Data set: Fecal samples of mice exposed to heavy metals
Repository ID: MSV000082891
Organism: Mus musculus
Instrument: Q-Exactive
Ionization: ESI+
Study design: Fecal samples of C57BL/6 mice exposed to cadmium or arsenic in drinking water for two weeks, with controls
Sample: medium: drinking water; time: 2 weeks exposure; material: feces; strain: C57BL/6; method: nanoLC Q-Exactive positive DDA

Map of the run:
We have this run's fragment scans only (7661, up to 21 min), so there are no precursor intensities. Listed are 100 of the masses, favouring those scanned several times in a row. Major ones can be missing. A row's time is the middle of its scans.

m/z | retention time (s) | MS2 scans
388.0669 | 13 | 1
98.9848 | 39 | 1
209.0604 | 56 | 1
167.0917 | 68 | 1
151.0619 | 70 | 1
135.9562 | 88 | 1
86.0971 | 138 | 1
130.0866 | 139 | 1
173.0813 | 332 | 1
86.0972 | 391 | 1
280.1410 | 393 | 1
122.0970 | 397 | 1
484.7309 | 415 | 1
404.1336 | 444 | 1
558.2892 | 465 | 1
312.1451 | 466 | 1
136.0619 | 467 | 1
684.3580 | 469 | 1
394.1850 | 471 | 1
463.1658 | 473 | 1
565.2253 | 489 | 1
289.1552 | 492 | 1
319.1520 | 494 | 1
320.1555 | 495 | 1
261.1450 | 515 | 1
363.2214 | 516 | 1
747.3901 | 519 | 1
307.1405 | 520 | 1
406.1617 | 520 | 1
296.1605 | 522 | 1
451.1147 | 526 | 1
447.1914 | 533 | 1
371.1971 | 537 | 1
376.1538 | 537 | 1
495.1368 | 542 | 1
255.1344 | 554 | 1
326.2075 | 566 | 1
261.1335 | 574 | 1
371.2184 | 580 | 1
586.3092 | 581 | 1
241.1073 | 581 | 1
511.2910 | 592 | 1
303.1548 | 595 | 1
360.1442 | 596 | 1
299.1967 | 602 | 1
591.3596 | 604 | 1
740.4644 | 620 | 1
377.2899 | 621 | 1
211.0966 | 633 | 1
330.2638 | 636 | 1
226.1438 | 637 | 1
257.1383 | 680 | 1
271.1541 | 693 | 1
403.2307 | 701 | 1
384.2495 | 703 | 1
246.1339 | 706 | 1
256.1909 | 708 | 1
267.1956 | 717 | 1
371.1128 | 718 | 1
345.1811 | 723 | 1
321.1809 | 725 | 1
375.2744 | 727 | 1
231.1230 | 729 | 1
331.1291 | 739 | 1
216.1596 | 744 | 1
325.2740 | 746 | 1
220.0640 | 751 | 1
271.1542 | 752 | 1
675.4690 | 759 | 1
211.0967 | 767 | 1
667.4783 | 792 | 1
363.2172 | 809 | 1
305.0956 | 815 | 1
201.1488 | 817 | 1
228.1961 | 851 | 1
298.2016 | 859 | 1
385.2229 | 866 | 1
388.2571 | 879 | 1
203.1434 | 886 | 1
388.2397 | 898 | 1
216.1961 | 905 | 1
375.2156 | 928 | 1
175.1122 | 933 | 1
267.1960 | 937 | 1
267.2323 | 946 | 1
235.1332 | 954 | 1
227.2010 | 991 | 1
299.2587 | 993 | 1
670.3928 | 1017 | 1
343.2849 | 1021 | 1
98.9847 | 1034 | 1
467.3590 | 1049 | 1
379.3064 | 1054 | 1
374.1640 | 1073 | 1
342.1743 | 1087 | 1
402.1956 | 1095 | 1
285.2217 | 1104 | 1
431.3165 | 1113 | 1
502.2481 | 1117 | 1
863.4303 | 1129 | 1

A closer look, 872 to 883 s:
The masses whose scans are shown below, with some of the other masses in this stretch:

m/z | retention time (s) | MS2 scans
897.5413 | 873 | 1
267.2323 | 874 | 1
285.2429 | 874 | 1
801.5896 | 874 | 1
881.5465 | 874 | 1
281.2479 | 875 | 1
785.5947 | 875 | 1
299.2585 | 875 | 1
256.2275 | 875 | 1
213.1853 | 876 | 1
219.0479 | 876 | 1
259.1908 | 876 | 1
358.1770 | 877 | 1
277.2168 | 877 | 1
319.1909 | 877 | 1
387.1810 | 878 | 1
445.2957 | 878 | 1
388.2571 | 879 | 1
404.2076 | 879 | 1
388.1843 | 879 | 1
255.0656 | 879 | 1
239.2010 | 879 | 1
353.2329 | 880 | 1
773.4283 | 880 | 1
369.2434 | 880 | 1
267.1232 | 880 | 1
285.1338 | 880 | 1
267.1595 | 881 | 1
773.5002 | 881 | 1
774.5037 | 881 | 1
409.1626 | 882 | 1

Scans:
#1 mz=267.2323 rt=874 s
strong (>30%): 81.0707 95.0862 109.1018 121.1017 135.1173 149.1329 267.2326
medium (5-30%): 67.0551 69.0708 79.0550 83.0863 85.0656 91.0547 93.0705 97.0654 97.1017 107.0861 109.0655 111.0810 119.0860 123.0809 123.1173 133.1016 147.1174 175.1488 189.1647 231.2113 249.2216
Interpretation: The ion is C17H31O2+. Confidence 1.00.
Peaks:
  m/z 67.0551 C5H7+
  m/z 69.0708 C5H9+ loss of C12H22O2
  m/z 79.0550 C6H7+ loss of C11H24O2
  m/z 81.0707 C6H9+ loss of C11H22O2
  m/z 83.0863 C6H11+ loss of C11H20O2
  m/z 85.0656 C5H9O+ loss of C12H22O
  m/z 91.0547 C7H7+
  m/z 93.0705 C7H9+ loss of C10H22O2
  m/z 95.0862 C7H11+ loss of C10H20O2
  m/z 97.0654 C6H9O+ loss of C11H22O
  m/z 97.1017 C7H13+ loss of C10H18O2
  m/z 107.0861 C8H11+ loss of C9H20O2
  m/z 109.0655 C7H9O+ loss of C10H22O
  m/z 109.1018 C8H13+ loss of C9H18O2
  m/z 111.0810 C7H11O+ loss of C10H20O
  m/z 119.0860 C9H11+
  m/z 121.1017 C9H13+ loss of C8H18O2
  m/z 123.0809 C8H11O+ loss of C9H20O
  m/z 123.1173 C9H15+ loss of C8H16O2
  m/z 133.1016 C10H13+
  m/z 135.1173 C10H15+ loss of C7H16O2
  m/z 149.1329 C11H17+ loss of C6H14O2
  m/z 189.1647 C14H21+
  m/z 231.2113 C17H27+ loss of 2 H2O
  m/z 249.2216 C17H29O+ loss of H2O
  m/z 267.2326 precursor

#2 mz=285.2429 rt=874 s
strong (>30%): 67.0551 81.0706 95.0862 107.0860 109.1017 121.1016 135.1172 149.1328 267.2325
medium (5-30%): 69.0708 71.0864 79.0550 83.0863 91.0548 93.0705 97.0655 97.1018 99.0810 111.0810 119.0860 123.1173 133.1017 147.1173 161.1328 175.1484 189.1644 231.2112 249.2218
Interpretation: Likely formula C17H32O3 ([M+H]+, ion C17H33O3+). Confidence 0.79.
Peaks:
  m/z 67.0551 C5H7+
  m/z 69.0708 C5H9+
  m/z 71.0864 C5H11+
  m/z 79.0550 C6H7+
  m/z 81.0706 C6H9+
  m/z 83.0863 C6H11+
  m/z 91.0548 C7H7+
  m/z 93.0705 C7H9+
  m/z 95.0862 C7H11+ loss of C10H22O3
  m/z 97.0655 C6H9O+ loss of C11H24O2
  m/z 97.1018 C7H13+ loss of C10H20O3
  m/z 99.0810 C6H11O+ loss of C11H22O2
  m/z 107.0860 C8H11+
  m/z 109.1017 C8H13+ loss of C9H20O3
  m/z 111.0810 C7H11O+ loss of C10H22O2
  m/z 119.0860 C9H11+
  m/z 121.1016 C9H13+
  m/z 123.1173 C9H15+ loss of C8H18O3
  m/z 133.1017 C10H13+
  m/z 135.1172 C10H15+
  m/z 147.1173 C11H15+
  m/z 149.1328 C11H17+
  m/z 189.1644 C14H21+
  m/z 231.2112 C17H27+ loss of 3 H2O
  m/z 249.2218 C17H29O+ loss of 2 H2O
  m/z 267.2325 C17H31O2+ loss of H2O

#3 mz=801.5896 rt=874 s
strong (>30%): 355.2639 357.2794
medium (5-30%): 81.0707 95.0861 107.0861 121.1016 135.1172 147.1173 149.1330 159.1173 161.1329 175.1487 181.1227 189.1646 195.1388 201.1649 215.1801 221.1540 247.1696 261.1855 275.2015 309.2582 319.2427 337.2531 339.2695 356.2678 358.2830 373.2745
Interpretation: Fragments with one fitting formula: 161.1329 C12H17+, 159.1173 C12H15+, 149.1330 C11H17+, 147.1173 C11H15+, 135.1172 C10H15+, 121.1016 C9H13+, 107.0861 C8H11+, 95.0861 C7H11+, 81.0707 C6H9+.

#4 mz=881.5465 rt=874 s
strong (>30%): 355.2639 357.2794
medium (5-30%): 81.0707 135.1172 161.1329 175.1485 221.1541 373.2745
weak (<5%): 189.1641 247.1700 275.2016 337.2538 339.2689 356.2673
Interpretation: Fragments with one fitting formula: 161.1329 C12H17+, 135.1172 C10H15+, 81.0707 C6H9+.

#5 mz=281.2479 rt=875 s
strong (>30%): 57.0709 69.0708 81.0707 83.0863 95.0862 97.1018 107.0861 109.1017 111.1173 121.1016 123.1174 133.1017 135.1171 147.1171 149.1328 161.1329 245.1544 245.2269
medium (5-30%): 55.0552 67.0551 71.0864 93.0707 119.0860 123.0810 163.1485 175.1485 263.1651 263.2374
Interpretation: The ion is C18H33O2+. Confidence 1.00. Class: Fatty Acyls.
Peaks:
  m/z 55.0552 C4H7+
  m/z 57.0709 C4H9+
  m/z 67.0551 C5H7+
  m/z 69.0708 C5H9+
  m/z 71.0864 C5H11+
  m/z 81.0707 C6H9+
  m/z 83.0863 C6H11+ loss of C12H22O2
  m/z 93.0707 C7H9+ loss of C11H24O2
  m/z 95.0862 C7H11+ loss of C11H22O2
  m/z 97.1018 C7H13+ loss of C11H20O2
  m/z 107.0861 C8H11+ loss of C10H22O2
  m/z 109.1017 C8H13+ loss of C10H20O2
  m/z 111.1173 C8H15+ loss of C10H18O2
  m/z 119.0860 C9H11+
  m/z 121.1016 C9H13+ loss of C9H20O2
  m/z 123.0810 C8H11O+ loss of C10H22O
  m/z 123.1174 C9H15+ loss of C9H18O2
  m/z 133.1017 C10H13+
  m/z 135.1171 C10H15+ loss of C8H18O2
  m/z 147.1171 C11H15+
  m/z 149.1328 C11H17+ loss of C7H16O2
  m/z 163.1485 C12H19+ loss of C6H14O2
  m/z 245.2269 C18H29+ loss of 2 H2O
  m/z 263.2374 C18H31O+ loss of H2O

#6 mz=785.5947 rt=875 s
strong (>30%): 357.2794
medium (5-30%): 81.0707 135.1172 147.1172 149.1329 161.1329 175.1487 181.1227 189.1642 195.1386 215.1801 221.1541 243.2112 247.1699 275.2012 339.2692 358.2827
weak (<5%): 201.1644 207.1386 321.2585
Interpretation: The ion is C48H81O8+. Confidence 1.00. Class: Steroids and steroid derivatives.
Peaks:
  m/z 81.0707 C6H9+
  m/z 135.1172 C10H15+
  m/z 147.1172 C11H15+
  m/z 149.1329 C11H17+
  m/z 161.1329 C12H17+
  m/z 175.1487 C13H19+
  m/z 181.1227 C11H17O2+
  m/z 189.1642 C14H21+
  m/z 195.1386 C12H19O2+
  m/z 201.1644 C15H21+
  m/z 207.1386 C13H19O2+
  m/z 215.1801 C16H23+
  m/z 221.1541 C14H21O2+
  m/z 243.2112 C18H27+
  m/z 247.1699 C16H23O2+
  m/z 275.2012 C18H27O2+
  m/z 321.2585 C24H33+
  m/z 339.2692 C24H35O+
  m/z 357.2794 C24H37O2+

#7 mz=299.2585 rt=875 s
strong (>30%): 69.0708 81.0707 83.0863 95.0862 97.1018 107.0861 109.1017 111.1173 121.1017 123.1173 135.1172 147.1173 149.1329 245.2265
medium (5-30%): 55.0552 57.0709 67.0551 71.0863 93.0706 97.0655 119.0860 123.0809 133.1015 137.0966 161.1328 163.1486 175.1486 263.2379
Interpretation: The ion is C18H35O3+. Confidence 1.00.
Peaks:
  m/z 55.0552 C4H7+
  m/z 57.0709 C4H9+
  m/z 67.0551 C5H7+
  m/z 69.0708 C5H9+
  m/z 71.0863 C5H11+
  m/z 81.0707 C6H9+
  m/z 83.0863 C6H11+
  m/z 93.0706 C7H9+
  m/z 95.0862 C7H11+
  m/z 97.0655 C6H9O+
  m/z 97.1018 C7H13+
  m/z 107.0861 C8H11+
  m/z 109.1017 C8H13+ loss of C10H22O3
  m/z 111.1173 C8H15+ loss of C10H20O3
  m/z 119.0860 C9H11+
  m/z 121.1017 C9H13+
  m/z 123.0809 C8H11O+
  m/z 123.1173 C9H15+ loss of C9H20O3
  m/z 133.1015 C10H13+
  m/z 135.1172 C10H15+
  m/z 137.0966 C9H13O+
  m/z 147.1173 C11H15+
  m/z 149.1329 C11H17+
  m/z 161.1328 C12H17+
  m/z 163.1486 C12H19+
  m/z 245.2265 C18H29+ loss of 3 H2O
  m/z 263.2379 C18H31O+ loss of 2 H2O

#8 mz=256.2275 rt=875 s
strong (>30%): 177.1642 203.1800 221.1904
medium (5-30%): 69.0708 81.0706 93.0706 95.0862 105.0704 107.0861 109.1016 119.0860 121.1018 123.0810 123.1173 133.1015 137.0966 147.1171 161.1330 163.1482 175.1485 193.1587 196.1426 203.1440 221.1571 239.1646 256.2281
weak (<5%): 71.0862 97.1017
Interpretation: The ion is C15H30NO2+. Confidence 1.00.
Peaks:
  m/z 69.0708 C5H9+ loss of C10H21NO2
  m/z 71.0862 C5H11+ loss of C10H19NO2
  m/z 81.0706 C6H9+ loss of C9H21NO2
  m/z 93.0706 C7H9+
  m/z 95.0862 C7H11+ loss of C8H19NO2
  m/z 97.1017 C7H13+ loss of C8H17NO2
  m/z 105.0704 C8H9+
  m/z 107.0861 C8H11+
  m/z 109.1016 C8H13+ loss of C7H17NO2
  m/z 119.0860 C9H11+
  m/z 121.1018 C9H13+
  m/z 123.0810 C8H11O+
  m/z 123.1173 C9H15+ loss of C6H15NO2
  m/z 133.1015 C10H13+
  m/z 137.0966 C9H13O+
  m/z 161.1330 C12H17+
  m/z 163.1482 C12H19+
  m/z 175.1485 C13H19+
  m/z 177.1642 C13H21+
  m/z 193.1587 C13H21O+
  m/z 203.1800 C15H23+ loss of 2 H2O + NH3
  m/z 221.1904 C15H25O+ loss of H2O + NH3
  m/z 256.2281 precursor

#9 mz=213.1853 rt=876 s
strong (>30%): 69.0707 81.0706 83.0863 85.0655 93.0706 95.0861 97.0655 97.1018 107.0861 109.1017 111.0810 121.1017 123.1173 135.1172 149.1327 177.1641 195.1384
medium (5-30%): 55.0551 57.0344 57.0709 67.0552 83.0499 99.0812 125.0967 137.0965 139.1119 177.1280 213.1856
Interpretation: Likely formula C13H24O2 ([M+H]+, ion C13H25O2+). Confidence 0.88.
Peaks:
  m/z 55.0551 C4H7+ loss of C9H18O2
  m/z 57.0344 C3H5O+ loss of C10H20O
  m/z 57.0709 C4H9+ loss of C9H16O2
  m/z 67.0552 C5H7+ loss of C8H18O2
  m/z 69.0707 C5H9+ loss of C8H16O2
  m/z 81.0706 C6H9+ loss of C7H16O2
  m/z 83.0499 C5H7O+ loss of C8H18O
  m/z 83.0863 C6H11+ loss of C7H14O2
  m/z 85.0655 C5H9O+ loss of C8H16O
  m/z 93.0706 C7H9+
  m/z 95.0861 C7H11+ loss of C6H14O2
  m/z 97.0655 C6H9O+ loss of C7H16O
  m/z 97.1018 C7H13+ loss of C6H12O2
  m/z 99.0812 C6H11O+ loss of C7H14O
  m/z 107.0861 C8H11+
  m/z 109.1017 C8H13+ loss of C5H12O2
  m/z 111.0810 C7H11O+ loss of C6H14O
  m/z 123.1173 C9H15+ loss of C4H10O2
  m/z 125.0967 C8H13O+ loss of C5H12O
  m/z 135.1172 C10H15+
  m/z 139.1119 C9H15O+ loss of C4H10O
  m/z 149.1327 C11H17+
  m/z 177.1641 C13H21+ loss of 2 H2O
  m/z 213.1856 precursor

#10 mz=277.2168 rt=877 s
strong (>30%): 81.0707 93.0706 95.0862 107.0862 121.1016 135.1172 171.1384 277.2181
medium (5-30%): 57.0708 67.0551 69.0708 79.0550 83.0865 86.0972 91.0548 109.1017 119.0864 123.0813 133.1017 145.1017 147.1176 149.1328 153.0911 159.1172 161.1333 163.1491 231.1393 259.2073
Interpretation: Losses from the precursor: H2O to 259.2073. Fragments with one fitting formula: 163.1491 C12H19+, 161.1333 C12H17+, 159.1172 C12H15+, 149.1328 C11H17+, 147.1176 C11H15+, 145.1017 C11H13+, 135.1172 C10H15+, 133.1017 C10H13+, 123.0813 C8H11O+, 121.1016 C9H13+, 119.0864 C9H11+, 109.1017 C8H13+, 107.0862 C8H11+, 95.0862 C7H11+, 93.0706 C7H9+, 91.0548 C7H7+, 86.0972 C5H12N+, 83.0865 C6H11+, 81.0707 C6H9+, 79.0550 C6H7+, 69.0708 C5H9+, 67.0551 C5H7+, 57.0708 C4H9+. Commonly read as 86.0972 (leucine or isoleucine immonium), though other structures fit.

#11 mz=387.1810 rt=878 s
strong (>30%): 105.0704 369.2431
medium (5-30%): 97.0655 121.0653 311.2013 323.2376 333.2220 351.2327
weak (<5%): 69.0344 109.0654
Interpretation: Tentatively Cc1ccc(C2OC3COC(c4ccc(C)cc4)OC3C(C(O)CO)O2)cc1 or a related isomer (C22H26O6, [M+H]+). Confidence 0.51.
Ranked candidates for C22H26O6 [M+H]+:
  0.38 Cc1ccc(C2OC3COC(c4ccc(C)cc4)OC3C(C(O)CO)O2)cc1
  0.04 Cc1ccc(C2OCC(C(O)C(O)C3COC(c4ccc(C)cc4)O3)O2)cc1
  0.04 Cc1ccc(C2OCC(C3OC(c4ccc(C)cc4)OC3C(O)CO)O2)cc1
  0.54 something else
Peaks:
  m/z 69.0344 C4H5O+
  m/z 97.0655 C6H9O+
  m/z 105.0704 C8H9+
  m/z 109.0654 C7H9O+
  m/z 121.0653 C8H9O+

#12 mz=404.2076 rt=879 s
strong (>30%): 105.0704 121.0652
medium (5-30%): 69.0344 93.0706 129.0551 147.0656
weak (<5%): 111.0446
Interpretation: Elutes with scan 11, and the two masses fit one molecule, C22H26O6, as [M+H]+ there and [M+NH4]+ here. So this ion is probably C22H30NO6+.
Ranked candidates for C22H26O6 [M+NH4]+:
  0.47 Cc1ccc(C2OC3COC(c4ccc(C)cc4)OC3C(C(O)CO)O2)cc1
  0.09 Cc1ccc(C2OCC(C(O)C(O)C3COC(c4ccc(C)cc4)O3)O2)cc1
  0.04 Cc1ccccc1C1OC2COC(c3ccccc3C)OC2C(C(O)CO)O1
  0.03 Cc1ccc(C2OCC(C3OC(c4ccc(C)cc4)OC3C(O)CO)O2)cc1
  0.37 something else
Peaks:
  m/z 69.0344 C4H5O+
  m/z 93.0706 C7H9+
  m/z 105.0704 C8H9+
  m/z 111.0446 C6H7O2+
  m/z 121.0652 C8H9O+
  m/z 129.0551 C6H9O3+
  m/z 147.0656 C6H11O4+

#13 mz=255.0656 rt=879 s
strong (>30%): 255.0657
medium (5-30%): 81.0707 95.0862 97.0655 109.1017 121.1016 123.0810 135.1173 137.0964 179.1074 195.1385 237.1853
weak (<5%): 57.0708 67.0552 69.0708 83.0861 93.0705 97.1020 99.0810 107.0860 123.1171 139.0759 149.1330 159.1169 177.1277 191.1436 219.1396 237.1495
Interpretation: The ion is C15H11O4+. Another ion of the same compound would help confirm this.

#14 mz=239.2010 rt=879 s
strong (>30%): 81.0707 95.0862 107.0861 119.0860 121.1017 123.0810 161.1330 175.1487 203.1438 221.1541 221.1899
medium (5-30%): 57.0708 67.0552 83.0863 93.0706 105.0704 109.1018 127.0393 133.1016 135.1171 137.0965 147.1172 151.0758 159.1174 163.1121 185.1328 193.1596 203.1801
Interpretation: Likely formula C15H26O2 ([M+H]+, ion C15H27O2+). Confidence 0.75.
Peaks:
  m/z 57.0708 C4H9+ loss of C11H18O2
  m/z 67.0552 C5H7+ loss of C10H20O2
  m/z 81.0707 C6H9+ loss of C9H18O2
  m/z 83.0863 C6H11+ loss of C9H16O2
  m/z 93.0706 C7H9+ loss of C8H18O2
  m/z 95.0862 C7H11+ loss of C8H16O2
  m/z 105.0704 C8H9+
  m/z 107.0861 C8H11+ loss of C7H16O2
  m/z 109.1018 C8H13+ loss of C7H14O2
  m/z 119.0860 C9H11+
  m/z 121.1017 C9H13+ loss of C6H14O2
  m/z 123.0810 C8H11O+ loss of C7H16O
  m/z 135.1171 C10H15+ loss of C5H12O2
  m/z 137.0965 C9H13O+ loss of C6H14O
  m/z 159.1174 C12H15+
  m/z 161.1330 C12H17+
  m/z 175.1487 C13H19+
  m/z 193.1596 C13H21O+ loss of C2H6O
  m/z 203.1801 C15H23+ loss of 2 H2O
  m/z 221.1899 C15H25O+ loss of H2O

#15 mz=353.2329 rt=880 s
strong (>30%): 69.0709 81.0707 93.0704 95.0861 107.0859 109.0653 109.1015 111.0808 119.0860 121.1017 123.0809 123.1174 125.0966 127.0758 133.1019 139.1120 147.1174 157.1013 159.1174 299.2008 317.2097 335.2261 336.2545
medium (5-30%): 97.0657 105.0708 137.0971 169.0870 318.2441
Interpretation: Likely formula C20H32O5 ([M+H]+, ion C20H33O5+). Confidence 0.73.
Peaks:
  m/z 69.0709 C5H9+
  m/z 81.0707 C6H9+
  m/z 93.0704 C7H9+
  m/z 95.0861 C7H11+
  m/z 97.0657 C6H9O+
  m/z 105.0708 C8H9+
  m/z 107.0859 C8H11+
  m/z 109.0653 C7H9O+
  m/z 109.1015 C8H13+
  m/z 111.0808 C7H11O+
  m/z 119.0860 C9H11+
  m/z 121.1017 C9H13+
  m/z 123.0809 C8H11O+
  m/z 123.1174 C9H15+
  m/z 125.0966 C8H13O+
  m/z 127.0758 C7H11O2+
  m/z 133.1019 C10H13+
  m/z 137.0971 C9H13O+
  m/z 139.1120 C9H15O+
  m/z 147.1174 C11H15+
  m/z 157.1013 C12H13+
  m/z 159.1174 C12H15+ loss of C8H18O5
  m/z 169.0870 C9H13O3+ loss of C11H20O2
  m/z 299.2008 C20H27O2+ loss of 3 H2O

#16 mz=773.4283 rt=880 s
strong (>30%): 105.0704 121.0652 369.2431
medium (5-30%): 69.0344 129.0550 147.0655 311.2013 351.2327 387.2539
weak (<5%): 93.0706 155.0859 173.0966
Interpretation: Fragments with one fitting formula: 105.0704 C8H9+, 69.0344 C4H5O+.

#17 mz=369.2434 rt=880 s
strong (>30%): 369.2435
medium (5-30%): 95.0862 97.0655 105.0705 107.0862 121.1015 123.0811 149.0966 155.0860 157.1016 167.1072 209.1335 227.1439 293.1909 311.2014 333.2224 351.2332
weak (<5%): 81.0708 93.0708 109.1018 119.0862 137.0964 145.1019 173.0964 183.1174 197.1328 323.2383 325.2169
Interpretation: The ion is C24H33O3+. Confidence 1.00. Class: Steroids and steroid derivatives.
Peaks:
  m/z 81.0708 C6H9+
  m/z 93.0708 C7H9+
  m/z 95.0862 C7H11+
  m/z 97.0655 C6H9O+
  m/z 105.0705 C8H9+
  m/z 107.0862 C8H11+
  m/z 109.1018 C8H13+
  m/z 119.0862 C9H11+
  m/z 121.1015 C9H13+
  m/z 123.0811 C8H11O+
  m/z 137.0964 C9H13O+
  m/z 145.1019 C11H13+
  m/z 149.0966 C10H13O+
  m/z 155.0860 C12H11+
  m/z 157.1016 C12H13+
  m/z 167.1072 C10H15O2+
  m/z 173.0964 C12H13O+ loss of C12H20O2
  m/z 183.1174 C14H15+ loss of C10H18O3
  m/z 197.1328 C15H17+ loss of C9H16O3
  m/z 209.1335 C16H17+ loss of C8H16O3
  m/z 227.1439 C16H19O+ loss of C8H14O2
  m/z 293.1909 C21H25O+ loss of C3H8O2
  m/z 311.2014 C21H27O2+ loss of C3H6O
  m/z 323.2383 C23H31O+ loss of CH2O2
  m/z 325.2169 C22H29O2+ loss of C2H4O
  m/z 333.2224 C24H29O+ loss of 2 H2O
  m/z 351.2332 C24H31O2+ loss of H2O
  m/z 369.2435 precursor

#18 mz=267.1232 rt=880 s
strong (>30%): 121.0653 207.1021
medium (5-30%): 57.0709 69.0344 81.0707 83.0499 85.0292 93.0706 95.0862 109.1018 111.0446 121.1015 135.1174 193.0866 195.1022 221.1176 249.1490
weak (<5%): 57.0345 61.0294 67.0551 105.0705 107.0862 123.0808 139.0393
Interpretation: The ion is C14H19O5+. Confidence 0.97.
Peaks:
  m/z 57.0345 C3H5O+
  m/z 57.0709 C4H9+
  m/z 61.0294 C2H5O2+
  m/z 67.0551 C5H7+
  m/z 69.0344 C4H5O+ loss of C10H14O4
  m/z 81.0707 C6H9+ loss of C8H10O5
  m/z 83.0499 C5H7O+ loss of C9H12O4
  m/z 85.0292 C4H5O2+ loss of C10H14O3
  m/z 93.0706 C7H9+ loss of C7H10O5
  m/z 95.0862 C7H11+ loss of C7H8O5
  m/z 105.0705 C8H9+ loss of C6H10O5
  m/z 107.0862 C8H11+ loss of C6H8O5
  m/z 109.1018 C8H13+ loss of C6H6O5
  m/z 111.0446 C6H7O2+ loss of C8H12O3
  m/z 121.0653 C8H9O+ loss of C6H10O4
  m/z 121.1015 C9H13+ loss of C5H6O5
  m/z 123.0808 C8H11O+ loss of C6H8O4
  m/z 135.1174 C10H15+ loss of C4H4O5
  m/z 139.0393 C7H7O3+ loss of C7H12O2
  m/z 193.0866 C11H13O3+ loss of C3H6O2
  m/z 195.1022 C11H15O3+ loss of C3H4O2
  m/z 207.1021 C12H15O3+ loss of C2H4O2
  m/z 221.1176 C13H17O3+ loss of CH2O2

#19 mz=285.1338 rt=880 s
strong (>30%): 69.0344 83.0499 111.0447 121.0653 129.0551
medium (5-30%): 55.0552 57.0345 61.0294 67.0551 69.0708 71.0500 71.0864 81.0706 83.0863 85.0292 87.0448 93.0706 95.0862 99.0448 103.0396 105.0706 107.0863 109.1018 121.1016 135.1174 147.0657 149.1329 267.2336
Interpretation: The ion is C14H21O6+. Confidence 0.99.
Peaks:
  m/z 55.0552 C4H7+
  m/z 57.0345 C3H5O+
  m/z 61.0294 C2H5O2+
  m/z 67.0551 C5H7+
  m/z 69.0344 C4H5O+
  m/z 69.0708 C5H9+
  m/z 71.0500 C4H7O+
  m/z 71.0864 C5H11+
  m/z 81.0706 C6H9+
  m/z 83.0499 C5H7O+
  m/z 83.0863 C6H11+
  m/z 85.0292 C4H5O2+
  m/z 87.0448 C4H7O2+ loss of C10H14O4
  m/z 93.0706 C7H9+ loss of C7H12O6
  m/z 95.0862 C7H11+ loss of C7H10O6
  m/z 99.0448 C5H7O2+ loss of C9H14O4
  m/z 103.0396 C4H7O3+ loss of C10H14O3
  m/z 105.0706 C8H9+ loss of C6H12O6
  m/z 107.0863 C8H11+ loss of C6H10O6
  m/z 109.1018 C8H13+ loss of C6H8O6
  m/z 111.0447 C6H7O2+ loss of C8H14O4
  m/z 121.0653 C8H9O+ loss of C6H12O5
  m/z 121.1016 C9H13+ loss of C5H8O6
  m/z 129.0551 C6H9O3+ loss of C8H12O3
  m/z 135.1174 C10H15+ loss of C4H6O6
  m/z 147.0657 C6H11O4+ loss of C8H10O2
  m/z 149.1329 C11H17+ loss of C3H4O6

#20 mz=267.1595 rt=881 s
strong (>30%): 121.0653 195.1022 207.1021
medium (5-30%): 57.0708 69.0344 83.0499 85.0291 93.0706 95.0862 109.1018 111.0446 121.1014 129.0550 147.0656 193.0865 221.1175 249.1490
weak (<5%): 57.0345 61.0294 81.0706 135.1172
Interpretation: The ion is C15H23O4+. Confidence 0.99.
Peaks:
  m/z 57.0345 C3H5O+
  m/z 57.0708 C4H9+
  m/z 61.0294 C2H5O2+
  m/z 69.0344 C4H5O+ loss of C11H18O3
  m/z 81.0706 C6H9+ loss of C9H14O4
  m/z 83.0499 C5H7O+ loss of C10H16O3
  m/z 85.0291 C4H5O2+ loss of C11H18O2
  m/z 93.0706 C7H9+ loss of C8H14O4
  m/z 95.0862 C7H11+ loss of C8H12O4
  m/z 109.1018 C8H13+ loss of C7H10O4
  m/z 111.0446 C6H7O2+ loss of C9H16O2
  m/z 121.0653 C8H9O+ loss of C7H14O3
  m/z 121.1014 C9H13+ loss of C6H10O4
  m/z 129.0550 C6H9O3+ loss of C9H14O
  m/z 135.1172 C10H15+ loss of C5H8O4
  m/z 147.0656 C6H11O4+ loss of C9H12
  m/z 193.0865 C11H13O3+ loss of C4H10O
  m/z 195.1022 C11H15O3+ loss of C4H8O
  m/z 207.1021 C12H15O3+ loss of C3H8O
  m/z 221.1175 C13H17O3+ loss of C2H6O
  m/z 249.1490 C15H21O3+ loss of H2O

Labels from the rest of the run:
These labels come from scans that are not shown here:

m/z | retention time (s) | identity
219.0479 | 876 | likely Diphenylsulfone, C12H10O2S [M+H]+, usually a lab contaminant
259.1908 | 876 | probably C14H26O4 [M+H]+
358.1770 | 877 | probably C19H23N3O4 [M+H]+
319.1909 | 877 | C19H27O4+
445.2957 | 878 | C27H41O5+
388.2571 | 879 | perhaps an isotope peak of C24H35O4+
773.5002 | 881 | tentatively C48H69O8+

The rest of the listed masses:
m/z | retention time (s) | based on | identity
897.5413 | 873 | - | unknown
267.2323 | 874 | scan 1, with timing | probably [M+H-H2O]+ of the molecule that gives 285.2429 (C17H32O3)
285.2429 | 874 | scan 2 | probably C17H32O3 [M+H]+
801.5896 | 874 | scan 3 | unknown
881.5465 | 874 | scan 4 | unknown
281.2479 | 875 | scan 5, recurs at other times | C18H33O2+ (perhaps background, or a peak's tail)
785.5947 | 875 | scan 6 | C48H81O8+
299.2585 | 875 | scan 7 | C18H35O3+
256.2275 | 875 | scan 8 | C15H30NO2+
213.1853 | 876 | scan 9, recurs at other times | probably C13H24O2 [M+H]+ (perhaps background, or a peak's tail)
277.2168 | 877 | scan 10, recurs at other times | unknown (perhaps background, or a peak's tail)
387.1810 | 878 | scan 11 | tentatively Cc1ccc(C2OC3COC(c4ccc(C)cc4)OC3C(C(O)CO)O2)cc1 or an isomer, C22H26O6 [M+H]+
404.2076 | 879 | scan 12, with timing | probably [M+NH4]+ of the molecule that gives 387.1810 (C22H26O6)
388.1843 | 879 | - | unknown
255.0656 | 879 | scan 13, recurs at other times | probably C15H11O4+ (perhaps background, or a peak's tail)
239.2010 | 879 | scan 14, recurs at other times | probably C15H26O2 [M+H]+ (perhaps background, or a peak's tail)
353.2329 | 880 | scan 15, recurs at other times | probably C20H32O5 [M+H]+ (perhaps background, or a peak's tail)
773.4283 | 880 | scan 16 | unknown
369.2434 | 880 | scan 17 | C24H33O3+
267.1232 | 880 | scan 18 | C14H19O5+
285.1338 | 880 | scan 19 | C14H21O6+
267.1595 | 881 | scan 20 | C15H23O4+
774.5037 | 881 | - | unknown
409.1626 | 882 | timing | probably [M+Na]+ of the molecule that gives 387.1810 (C22H26O6)

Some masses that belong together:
- At 874 s, 2 masses probably come from one molecule, C17H32O3: 285.2429 [M+H]+ and 267.2323 [M+H-H2O]+.
- At 878 s, 3 masses probably come from one molecule, tentatively Cc1ccc(C2OC3COC(c4ccc(C)cc4)OC3C(C(O)CO)O2)cc1 or an isomer (C22H26O6): 387.1810 [M+H]+, 409.1626 [M+Na]+ and 404.2076 [M+NH4]+.